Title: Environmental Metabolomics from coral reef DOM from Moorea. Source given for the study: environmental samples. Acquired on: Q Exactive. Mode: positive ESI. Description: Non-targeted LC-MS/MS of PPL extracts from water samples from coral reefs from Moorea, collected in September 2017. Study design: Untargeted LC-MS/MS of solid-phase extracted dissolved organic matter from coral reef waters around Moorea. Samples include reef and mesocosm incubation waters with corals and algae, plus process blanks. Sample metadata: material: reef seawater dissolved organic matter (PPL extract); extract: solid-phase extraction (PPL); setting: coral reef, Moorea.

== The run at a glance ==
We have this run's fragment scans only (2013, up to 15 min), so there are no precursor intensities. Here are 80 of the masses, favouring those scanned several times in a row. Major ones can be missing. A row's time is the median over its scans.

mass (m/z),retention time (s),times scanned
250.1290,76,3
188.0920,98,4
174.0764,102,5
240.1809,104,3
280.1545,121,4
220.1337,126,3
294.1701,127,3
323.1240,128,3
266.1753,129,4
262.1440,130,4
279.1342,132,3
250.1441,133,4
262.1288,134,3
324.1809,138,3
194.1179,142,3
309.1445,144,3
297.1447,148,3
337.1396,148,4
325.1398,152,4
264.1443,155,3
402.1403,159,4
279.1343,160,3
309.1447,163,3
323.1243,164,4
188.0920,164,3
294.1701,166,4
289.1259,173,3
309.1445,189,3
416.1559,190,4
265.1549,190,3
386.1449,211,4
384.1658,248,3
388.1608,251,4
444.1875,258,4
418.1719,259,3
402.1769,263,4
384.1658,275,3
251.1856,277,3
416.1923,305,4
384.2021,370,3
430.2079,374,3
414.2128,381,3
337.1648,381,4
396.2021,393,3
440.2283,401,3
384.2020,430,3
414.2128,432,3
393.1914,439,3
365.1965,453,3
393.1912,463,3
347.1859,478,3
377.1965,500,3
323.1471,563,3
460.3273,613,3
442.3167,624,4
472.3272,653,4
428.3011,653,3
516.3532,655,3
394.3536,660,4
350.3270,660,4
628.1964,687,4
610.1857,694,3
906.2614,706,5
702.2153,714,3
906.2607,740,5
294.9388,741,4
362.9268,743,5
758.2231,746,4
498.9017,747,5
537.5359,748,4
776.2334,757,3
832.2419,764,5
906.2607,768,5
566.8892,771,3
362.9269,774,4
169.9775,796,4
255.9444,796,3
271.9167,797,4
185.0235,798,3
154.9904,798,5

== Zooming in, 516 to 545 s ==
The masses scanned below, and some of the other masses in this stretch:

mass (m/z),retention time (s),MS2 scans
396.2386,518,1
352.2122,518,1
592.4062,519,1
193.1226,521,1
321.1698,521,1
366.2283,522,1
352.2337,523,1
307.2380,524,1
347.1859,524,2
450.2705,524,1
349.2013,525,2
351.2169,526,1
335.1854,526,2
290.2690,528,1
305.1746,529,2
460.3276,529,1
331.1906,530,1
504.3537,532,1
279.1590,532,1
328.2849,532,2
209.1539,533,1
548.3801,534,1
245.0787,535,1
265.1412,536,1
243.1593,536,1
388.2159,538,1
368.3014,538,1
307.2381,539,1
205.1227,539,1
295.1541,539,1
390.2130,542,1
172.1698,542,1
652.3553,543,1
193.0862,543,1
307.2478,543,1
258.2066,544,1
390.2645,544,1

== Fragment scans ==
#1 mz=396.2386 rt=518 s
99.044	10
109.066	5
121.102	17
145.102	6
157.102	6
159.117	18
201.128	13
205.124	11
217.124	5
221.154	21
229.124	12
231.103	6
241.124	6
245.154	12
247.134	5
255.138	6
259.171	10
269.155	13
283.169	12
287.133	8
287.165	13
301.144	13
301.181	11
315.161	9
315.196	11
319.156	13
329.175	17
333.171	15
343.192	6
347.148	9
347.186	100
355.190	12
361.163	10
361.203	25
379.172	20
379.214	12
Ion C21H34NO6+, likely [M+NH4]+ of C21H30O6; structure open.
Peak formulas, by exact mass:
  361.203 = C21H29O5+
  347.186 = C20H27O5+
  343.192 = C21H27O4+
  333.171 = C19H25O5+
  329.175 = C20H25O4+
  315.196 = C20H27O3+
  301.181 = C19H25O3+
  301.144 = C18H21O4+
  287.165 = C18H23O3+
  283.169 = C19H23O2+
  247.134 = C15H19O3+
  245.154 = C16H21O2+
  221.154 = C14H21O2+
  201.128 = C14H17O+
  159.117 = C12H15+
  157.102 = C12H13+
  145.102 = C11H13+
  121.102 = C9H13+
  109.066 = C7H9O+
  99.044 = C5H7O2+

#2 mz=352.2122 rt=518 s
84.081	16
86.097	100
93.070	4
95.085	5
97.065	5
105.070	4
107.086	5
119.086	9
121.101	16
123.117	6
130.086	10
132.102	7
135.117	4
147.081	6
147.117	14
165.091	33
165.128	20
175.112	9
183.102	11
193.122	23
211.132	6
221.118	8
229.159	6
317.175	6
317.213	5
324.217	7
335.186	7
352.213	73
The ion is C19H30NO5+.
Peak formulas, by exact mass:
  352.213 = precursor
  335.186 = C19H27O5+
  324.217 = C18H30NO4+
  317.175 = C19H25O4+
  229.159 = C16H21O+
  221.118 = C13H17O3+
  193.122 = C12H17O2+
  183.102 = C10H15O3+
  175.112 = C12H15O+
  165.128 = C11H17O+
  165.091 = C10H13O2+
  147.117 = C11H15+
  147.081 = C10H11O+
  135.117 = C10H15+
  132.102 = C6H14NO2+
  130.086 = C6H12NO2+
  123.117 = C9H15+
  121.101 = C9H13+
  119.086 = C9H11+
  107.086 = C8H11+
  105.070 = C8H9+
  97.065 = C6H9O+
  95.085 = C7H11+
  93.070 = C7H9+
  86.097 = C5H12N+
  84.081 = C5H10N+

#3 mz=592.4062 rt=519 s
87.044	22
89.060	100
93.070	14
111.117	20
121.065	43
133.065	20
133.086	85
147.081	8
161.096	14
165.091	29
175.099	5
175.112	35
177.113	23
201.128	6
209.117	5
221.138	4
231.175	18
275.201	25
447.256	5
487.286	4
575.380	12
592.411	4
Ion C30H58NO10+, likely [M+NH4]+ of C30H54O10; structure open.
Peak formulas, by exact mass:
  592.411 = precursor
  575.380 = C30H55O10+
  275.201 = C18H27O2+
  231.175 = C16H23O+
  221.138 = C10H21O5+
  209.117 = C12H17O3+
  201.128 = C14H17O+
  177.113 = C8H17O4+
  175.112 = C12H15O+
  165.091 = C10H13O2+
  161.096 = C11H13O+
  147.081 = C10H11O+
  133.086 = C6H13O3+
  133.065 = C9H9O+
  121.065 = C8H9O+
  111.117 = C8H15+
  93.070 = C7H9+
  89.060 = C4H9O2+
  87.044 = C4H7O2+

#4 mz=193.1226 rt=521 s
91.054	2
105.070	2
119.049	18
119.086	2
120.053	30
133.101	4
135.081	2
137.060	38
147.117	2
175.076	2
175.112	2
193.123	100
The ion is C12H17O2+.
Peak formulas, by exact mass:
  193.123 = precursor
  175.112 = C12H15O+
  147.117 = C11H15+
  137.060 = C8H9O2+
  135.081 = C9H11O+
  133.101 = C10H13+
  119.086 = C9H11+
  119.049 = C8H7O+
  105.070 = C8H9+
  91.054 = C7H7+

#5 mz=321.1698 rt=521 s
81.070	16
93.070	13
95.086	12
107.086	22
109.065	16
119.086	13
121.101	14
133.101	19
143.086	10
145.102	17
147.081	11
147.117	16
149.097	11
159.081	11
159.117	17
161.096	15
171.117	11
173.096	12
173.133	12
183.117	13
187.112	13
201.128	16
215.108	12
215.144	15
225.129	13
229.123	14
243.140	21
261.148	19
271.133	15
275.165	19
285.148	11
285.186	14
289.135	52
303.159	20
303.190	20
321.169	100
Ion C18H25O5+, likely [M+H]+ of C18H24O5; structure open.
Peak formulas, by exact mass:
  321.169 = precursor
  303.159 = C18H23O4+
  275.165 = C17H23O3+
  271.133 = C17H19O3+
  261.148 = C16H21O3+
  229.123 = C15H17O2+
  215.144 = C15H19O+
  215.108 = C14H15O2+
  201.128 = C14H17O+
  187.112 = C13H15O+
  183.117 = C14H15+
  173.133 = C13H17+
  173.096 = C12H13O+
  171.117 = C13H15+
  161.096 = C11H13O+
  159.117 = C12H15+
  159.081 = C11H11O+
  149.097 = C10H13O+
  147.117 = C11H15+
  147.081 = C10H11O+
  145.102 = C11H13+
  143.086 = C11H11+
  133.101 = C10H13+
  121.101 = C9H13+
  119.086 = C9H11+
  109.065 = C7H9O+
  107.086 = C8H11+
  95.086 = C7H11+
  93.070 = C7H9+
  81.070 = C6H9+

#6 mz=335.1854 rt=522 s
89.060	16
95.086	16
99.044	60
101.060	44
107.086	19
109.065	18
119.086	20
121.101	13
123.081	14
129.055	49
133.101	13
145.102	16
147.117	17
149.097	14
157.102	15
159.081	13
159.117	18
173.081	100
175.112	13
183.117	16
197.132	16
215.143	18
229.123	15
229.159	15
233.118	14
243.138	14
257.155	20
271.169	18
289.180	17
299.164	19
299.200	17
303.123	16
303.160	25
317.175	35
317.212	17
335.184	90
The ion is C19H27O5+.
Peak formulas, by exact mass:
  335.184 = precursor
  317.175 = C19H25O4+
  303.160 = C18H23O4+
  299.164 = C19H23O3+
  289.180 = C18H25O3+
  271.169 = C18H23O2+
  243.138 = C16H19O2+
  233.118 = C14H17O3+
  229.159 = C16H21O+
  229.123 = C15H17O2+
  215.143 = C15H19O+
  197.132 = C15H17+
  183.117 = C14H15+
  175.112 = C12H15O+
  173.081 = C8H13O4+
  159.117 = C12H15+
  159.081 = C11H11O+
  157.102 = C12H13+
  149.097 = C10H13O+
  147.117 = C11H15+
  145.102 = C11H13+
  133.101 = C10H13+
  129.055 = C6H9O3+
  123.081 = C8H11O+
  121.101 = C9H13+
  119.086 = C9H11+
  109.065 = C7H9O+
  107.086 = C8H11+
  101.060 = C5H9O2+
  99.044 = C5H7O2+
  95.086 = C7H11+

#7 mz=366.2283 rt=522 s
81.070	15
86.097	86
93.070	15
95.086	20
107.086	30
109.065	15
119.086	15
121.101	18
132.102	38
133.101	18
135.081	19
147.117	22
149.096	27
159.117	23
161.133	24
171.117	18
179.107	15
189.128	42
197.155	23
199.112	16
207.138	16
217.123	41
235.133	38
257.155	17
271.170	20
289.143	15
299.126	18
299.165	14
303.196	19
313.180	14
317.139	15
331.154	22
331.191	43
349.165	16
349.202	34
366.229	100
The ion is C20H32NO5+.
Peak formulas, by exact mass:
  366.229 = precursor
  349.202 = C20H29O5+
  331.191 = C20H27O4+
  313.180 = C20H25O3+
  303.196 = C19H27O3+
  299.165 = C19H23O3+
  289.143 = C17H21O4+
  271.170 = C18H23O2+
  257.155 = C17H21O2+
  235.133 = C14H19O3+
  217.123 = C14H17O2+
  207.138 = C13H19O2+
  199.112 = C14H15O+
  197.155 = C12H21O2+
  189.128 = C13H17O+
  179.107 = C11H15O2+
  171.117 = C13H15+
  161.133 = C12H17+
  159.117 = C12H15+
  149.096 = C10H13O+
  147.117 = C11H15+
  135.081 = C9H11O+
  133.101 = C10H13+
  121.101 = C9H13+
  119.086 = C9H11+
  109.065 = C7H9O+
  107.086 = C8H11+
  95.086 = C7H11+
  93.070 = C7H9+
  81.070 = C6H9+

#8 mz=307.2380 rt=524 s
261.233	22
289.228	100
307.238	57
Ion C18H31N2O2+, likely [M+H]+ of C18H30N2O2; structure open.
Peak formulas, by exact mass:
  307.238 = precursor
  289.228 = C18H29N2O+
  261.233 = C17H29N2+

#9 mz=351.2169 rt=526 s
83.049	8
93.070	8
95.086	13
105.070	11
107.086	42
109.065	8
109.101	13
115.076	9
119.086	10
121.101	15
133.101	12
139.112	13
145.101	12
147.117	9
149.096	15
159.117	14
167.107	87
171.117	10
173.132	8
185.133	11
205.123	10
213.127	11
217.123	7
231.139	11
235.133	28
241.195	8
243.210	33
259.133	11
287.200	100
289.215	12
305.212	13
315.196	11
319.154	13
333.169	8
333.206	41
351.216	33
The ion is C20H31O5+.
Peak formulas, by exact mass:
  351.216 = precursor
  333.206 = C20H29O4+
  315.196 = C20H27O3+
  305.212 = C19H29O3+
  289.215 = C19H29O2+
  287.200 = C19H27O2+
  243.210 = C18H27+
  241.195 = C18H25+
  235.133 = C14H19O3+
  231.139 = C15H19O2+
  217.123 = C14H17O2+
  205.123 = C13H17O2+
  185.133 = C14H17+
  173.132 = C13H17+
  171.117 = C13H15+
  167.107 = C10H15O2+
  159.117 = C12H15+
  149.096 = C10H13O+
  147.117 = C11H15+
  145.101 = C11H13+
  139.112 = C9H15O+
  133.101 = C10H13+
  121.101 = C9H13+
  119.086 = C9H11+
  115.076 = C6H11O2+
  109.101 = C8H13+
  109.065 = C7H9O+
  107.086 = C8H11+
  105.070 = C8H9+
  95.086 = C7H11+
  93.070 = C7H9+
  83.049 = C5H7O+

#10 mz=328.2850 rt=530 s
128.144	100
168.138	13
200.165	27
Ion C19H38NO3+, likely [M+H]+ of C19H37NO3; structure open.
Peak formulas, by exact mass:
  200.165 = C11H22NO2+
  168.138 = C10H18NO+
  128.144 = C8H18N+

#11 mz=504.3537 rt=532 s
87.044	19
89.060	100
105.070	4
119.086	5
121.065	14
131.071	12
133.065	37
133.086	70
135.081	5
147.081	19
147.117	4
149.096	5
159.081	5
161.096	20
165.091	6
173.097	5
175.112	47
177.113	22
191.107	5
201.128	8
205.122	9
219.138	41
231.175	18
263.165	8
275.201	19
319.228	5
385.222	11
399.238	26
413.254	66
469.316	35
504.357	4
Ion C26H50NO8+, likely [M+NH4]+ of C26H46O8; structure open.
Peak formulas, by exact mass:
  504.357 = precursor
  469.316 = C26H45O7+
  275.201 = C18H27O2+
  263.165 = C16H23O3+
  231.175 = C16H23O+
  219.138 = C14H19O2+
  205.122 = C13H17O2+
  201.128 = C14H17O+
  191.107 = C12H15O2+
  177.113 = C8H17O4+
  175.112 = C12H15O+
  173.097 = C12H13O+
  165.091 = C10H13O2+
  161.096 = C11H13O+
  159.081 = C11H11O+
  149.096 = C10H13O+
  147.117 = C11H15+
  147.081 = C10H11O+
  135.081 = C9H11O+
  133.086 = C6H13O3+
  133.065 = C9H9O+
  131.071 = C6H11O3+
  121.065 = C8H9O+
  119.086 = C9H11+
  105.070 = C8H9+
  89.060 = C4H9O2+
  87.044 = C4H7O2+

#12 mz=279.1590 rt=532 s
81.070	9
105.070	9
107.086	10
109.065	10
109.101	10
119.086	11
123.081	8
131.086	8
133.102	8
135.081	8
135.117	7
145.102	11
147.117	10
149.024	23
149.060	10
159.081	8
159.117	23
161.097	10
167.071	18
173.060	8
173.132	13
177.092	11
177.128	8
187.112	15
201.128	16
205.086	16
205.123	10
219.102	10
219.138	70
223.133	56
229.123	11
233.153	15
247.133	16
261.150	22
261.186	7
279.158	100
The ion is C16H23O4+.
Peak formulas, by exact mass:
  279.158 = precursor
  261.150 = C16H21O3+
  247.133 = C15H19O3+
  233.153 = C15H21O2+
  229.123 = C15H17O2+
  223.133 = C13H19O3+
  219.138 = C14H19O2+
  219.102 = C13H15O3+
  205.123 = C13H17O2+
  205.086 = C12H13O3+
  201.128 = C14H17O+
  187.112 = C13H15O+
  177.128 = C12H17O+
  177.092 = C11H13O2+
  173.132 = C13H17+
  167.071 = C9H11O3+
  161.097 = C11H13O+
  159.117 = C12H15+
  159.081 = C11H11O+
  149.060 = C9H9O2+
  149.024 = C8H5O3+
  147.117 = C11H15+
  145.102 = C11H13+
  135.117 = C10H15+
  135.081 = C9H11O+
  133.102 = C10H13+
  131.086 = C10H11+
  123.081 = C8H11O+
  119.086 = C9H11+
  109.101 = C8H13+
  109.065 = C7H9O+
  107.086 = C8H11+
  105.070 = C8H9+
  81.070 = C6H9+

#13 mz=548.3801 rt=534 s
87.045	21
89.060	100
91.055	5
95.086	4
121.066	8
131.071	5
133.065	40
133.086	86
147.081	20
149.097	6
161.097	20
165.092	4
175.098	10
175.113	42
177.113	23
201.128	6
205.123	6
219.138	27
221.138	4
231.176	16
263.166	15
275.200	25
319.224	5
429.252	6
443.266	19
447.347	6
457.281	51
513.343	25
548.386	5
Ion C28H54NO9+, likely [M+NH4]+ of C28H50O9; structure open.
Peak formulas, by exact mass:
  548.386 = precursor
  513.343 = C28H49O8+
  263.166 = C16H23O3+
  221.138 = C10H21O5+
  219.138 = C14H19O2+
  205.123 = C13H17O2+
  201.128 = C14H17O+
  177.113 = C8H17O4+
  175.113 = C12H15O+
  165.092 = C10H13O2+
  161.097 = C11H13O+
  147.081 = C10H11O+
  133.086 = C6H13O3+
  133.065 = C9H9O+
  131.071 = C6H11O3+
  121.066 = C8H9O+
  95.086 = C7H11+
  91.055 = C7H7+
  89.060 = C4H9O2+
  87.045 = C4H7O2+

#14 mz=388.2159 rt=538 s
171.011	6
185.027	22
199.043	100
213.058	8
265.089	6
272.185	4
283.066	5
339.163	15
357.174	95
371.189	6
The ion is C19H34NO5S+.
Peak formulas, by exact mass:
  371.189 = C19H31O5S+
  357.174 = C18H29O5S+
  339.163 = C18H27O4S+
  272.185 = C14H26NO4+
  213.058 = C10H13O3S+
  199.043 = C9H11O3S+
  185.027 = C8H9O3S+
  171.011 = C7H7O3S+

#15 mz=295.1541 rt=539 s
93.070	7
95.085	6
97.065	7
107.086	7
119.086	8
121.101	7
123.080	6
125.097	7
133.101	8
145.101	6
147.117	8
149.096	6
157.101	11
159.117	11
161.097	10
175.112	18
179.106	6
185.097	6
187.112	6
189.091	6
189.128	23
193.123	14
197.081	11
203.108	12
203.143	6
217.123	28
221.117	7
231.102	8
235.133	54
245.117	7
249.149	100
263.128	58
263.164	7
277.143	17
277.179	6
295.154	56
Ion C16H23O5+, likely [M+H]+ of C16H22O5; structure open.
Peak formulas, by exact mass:
  295.154 = precursor
  277.143 = C16H21O4+
  263.128 = C15H19O4+
  249.149 = C15H21O3+
  245.117 = C15H17O3+
  235.133 = C14H19O3+
  231.102 = C14H15O3+
  221.117 = C13H17O3+
  217.123 = C14H17O2+
  203.143 = C14H19O+
  203.108 = C13H15O2+
  197.081 = C10H13O4+
  193.123 = C12H17O2+
  189.128 = C13H17O+
  189.091 = C12H13O2+
  187.112 = C13H15O+
  185.097 = C13H13O+
  179.106 = C11H15O2+
  175.112 = C12H15O+
  161.097 = C11H13O+
  159.117 = C12H15+
  157.101 = C12H13+
  149.096 = C10H13O+
  147.117 = C11H15+
  145.101 = C11H13+
  133.101 = C10H13+
  125.097 = C8H13O+
  123.080 = C8H11O+
  121.101 = C9H13+
  119.086 = C9H11+
  107.086 = C8H11+
  97.065 = C6H9O+
  95.085 = C7H11+
  93.070 = C7H9+

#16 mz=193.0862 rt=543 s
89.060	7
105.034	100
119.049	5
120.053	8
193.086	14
The ion is C11H13O3+.
Peak formulas, by exact mass:
  193.086 = precursor
  119.049 = C8H7O+
  105.034 = C7H5O+

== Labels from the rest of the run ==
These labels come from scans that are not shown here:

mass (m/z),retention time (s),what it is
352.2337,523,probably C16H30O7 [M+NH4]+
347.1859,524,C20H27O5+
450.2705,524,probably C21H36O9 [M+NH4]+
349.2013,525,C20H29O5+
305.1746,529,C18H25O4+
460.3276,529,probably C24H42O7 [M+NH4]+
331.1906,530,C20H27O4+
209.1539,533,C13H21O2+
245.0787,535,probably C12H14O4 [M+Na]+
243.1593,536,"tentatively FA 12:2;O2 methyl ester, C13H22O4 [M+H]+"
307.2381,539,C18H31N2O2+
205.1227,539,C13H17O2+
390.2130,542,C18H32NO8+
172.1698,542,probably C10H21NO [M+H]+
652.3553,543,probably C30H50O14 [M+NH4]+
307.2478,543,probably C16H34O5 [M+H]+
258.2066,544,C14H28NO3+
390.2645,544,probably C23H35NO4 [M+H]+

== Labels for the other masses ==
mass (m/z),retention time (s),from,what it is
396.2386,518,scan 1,probably C21H30O6 [M+NH4]+
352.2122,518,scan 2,C19H30NO5+
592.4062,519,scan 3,probably C30H54O10 [M+NH4]+
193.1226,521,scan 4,C12H17O2+
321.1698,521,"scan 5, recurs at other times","probably C18H24O5 [M+H]+ (perhaps background, or a peak's tail)"
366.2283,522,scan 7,C20H32NO5+
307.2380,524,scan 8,probably C18H30N2O2 [M+H]+
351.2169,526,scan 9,C20H31O5+
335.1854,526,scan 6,C19H27O5+
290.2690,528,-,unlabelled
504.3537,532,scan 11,probably C26H46O8 [M+NH4]+
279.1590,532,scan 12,C16H23O4+
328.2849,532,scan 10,probably C19H37NO3 [M+H]+
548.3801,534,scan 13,probably C28H50O9 [M+NH4]+
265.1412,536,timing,probably [M+Na]+ of the molecule that gives 243.1593 (tentatively FA 12:2;O2 methyl ester)
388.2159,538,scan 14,C19H34NO5S+
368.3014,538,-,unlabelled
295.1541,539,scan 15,probably C16H22O5 [M+H]+
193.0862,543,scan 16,C11H13O3+

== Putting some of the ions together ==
- At 536 s, 2 masses probably come from one molecule, tentatively FA 12:2;O2 methyl ester (C13H22O4): 243.1593 [M+H]+ and 265.1412 [M+Na]+.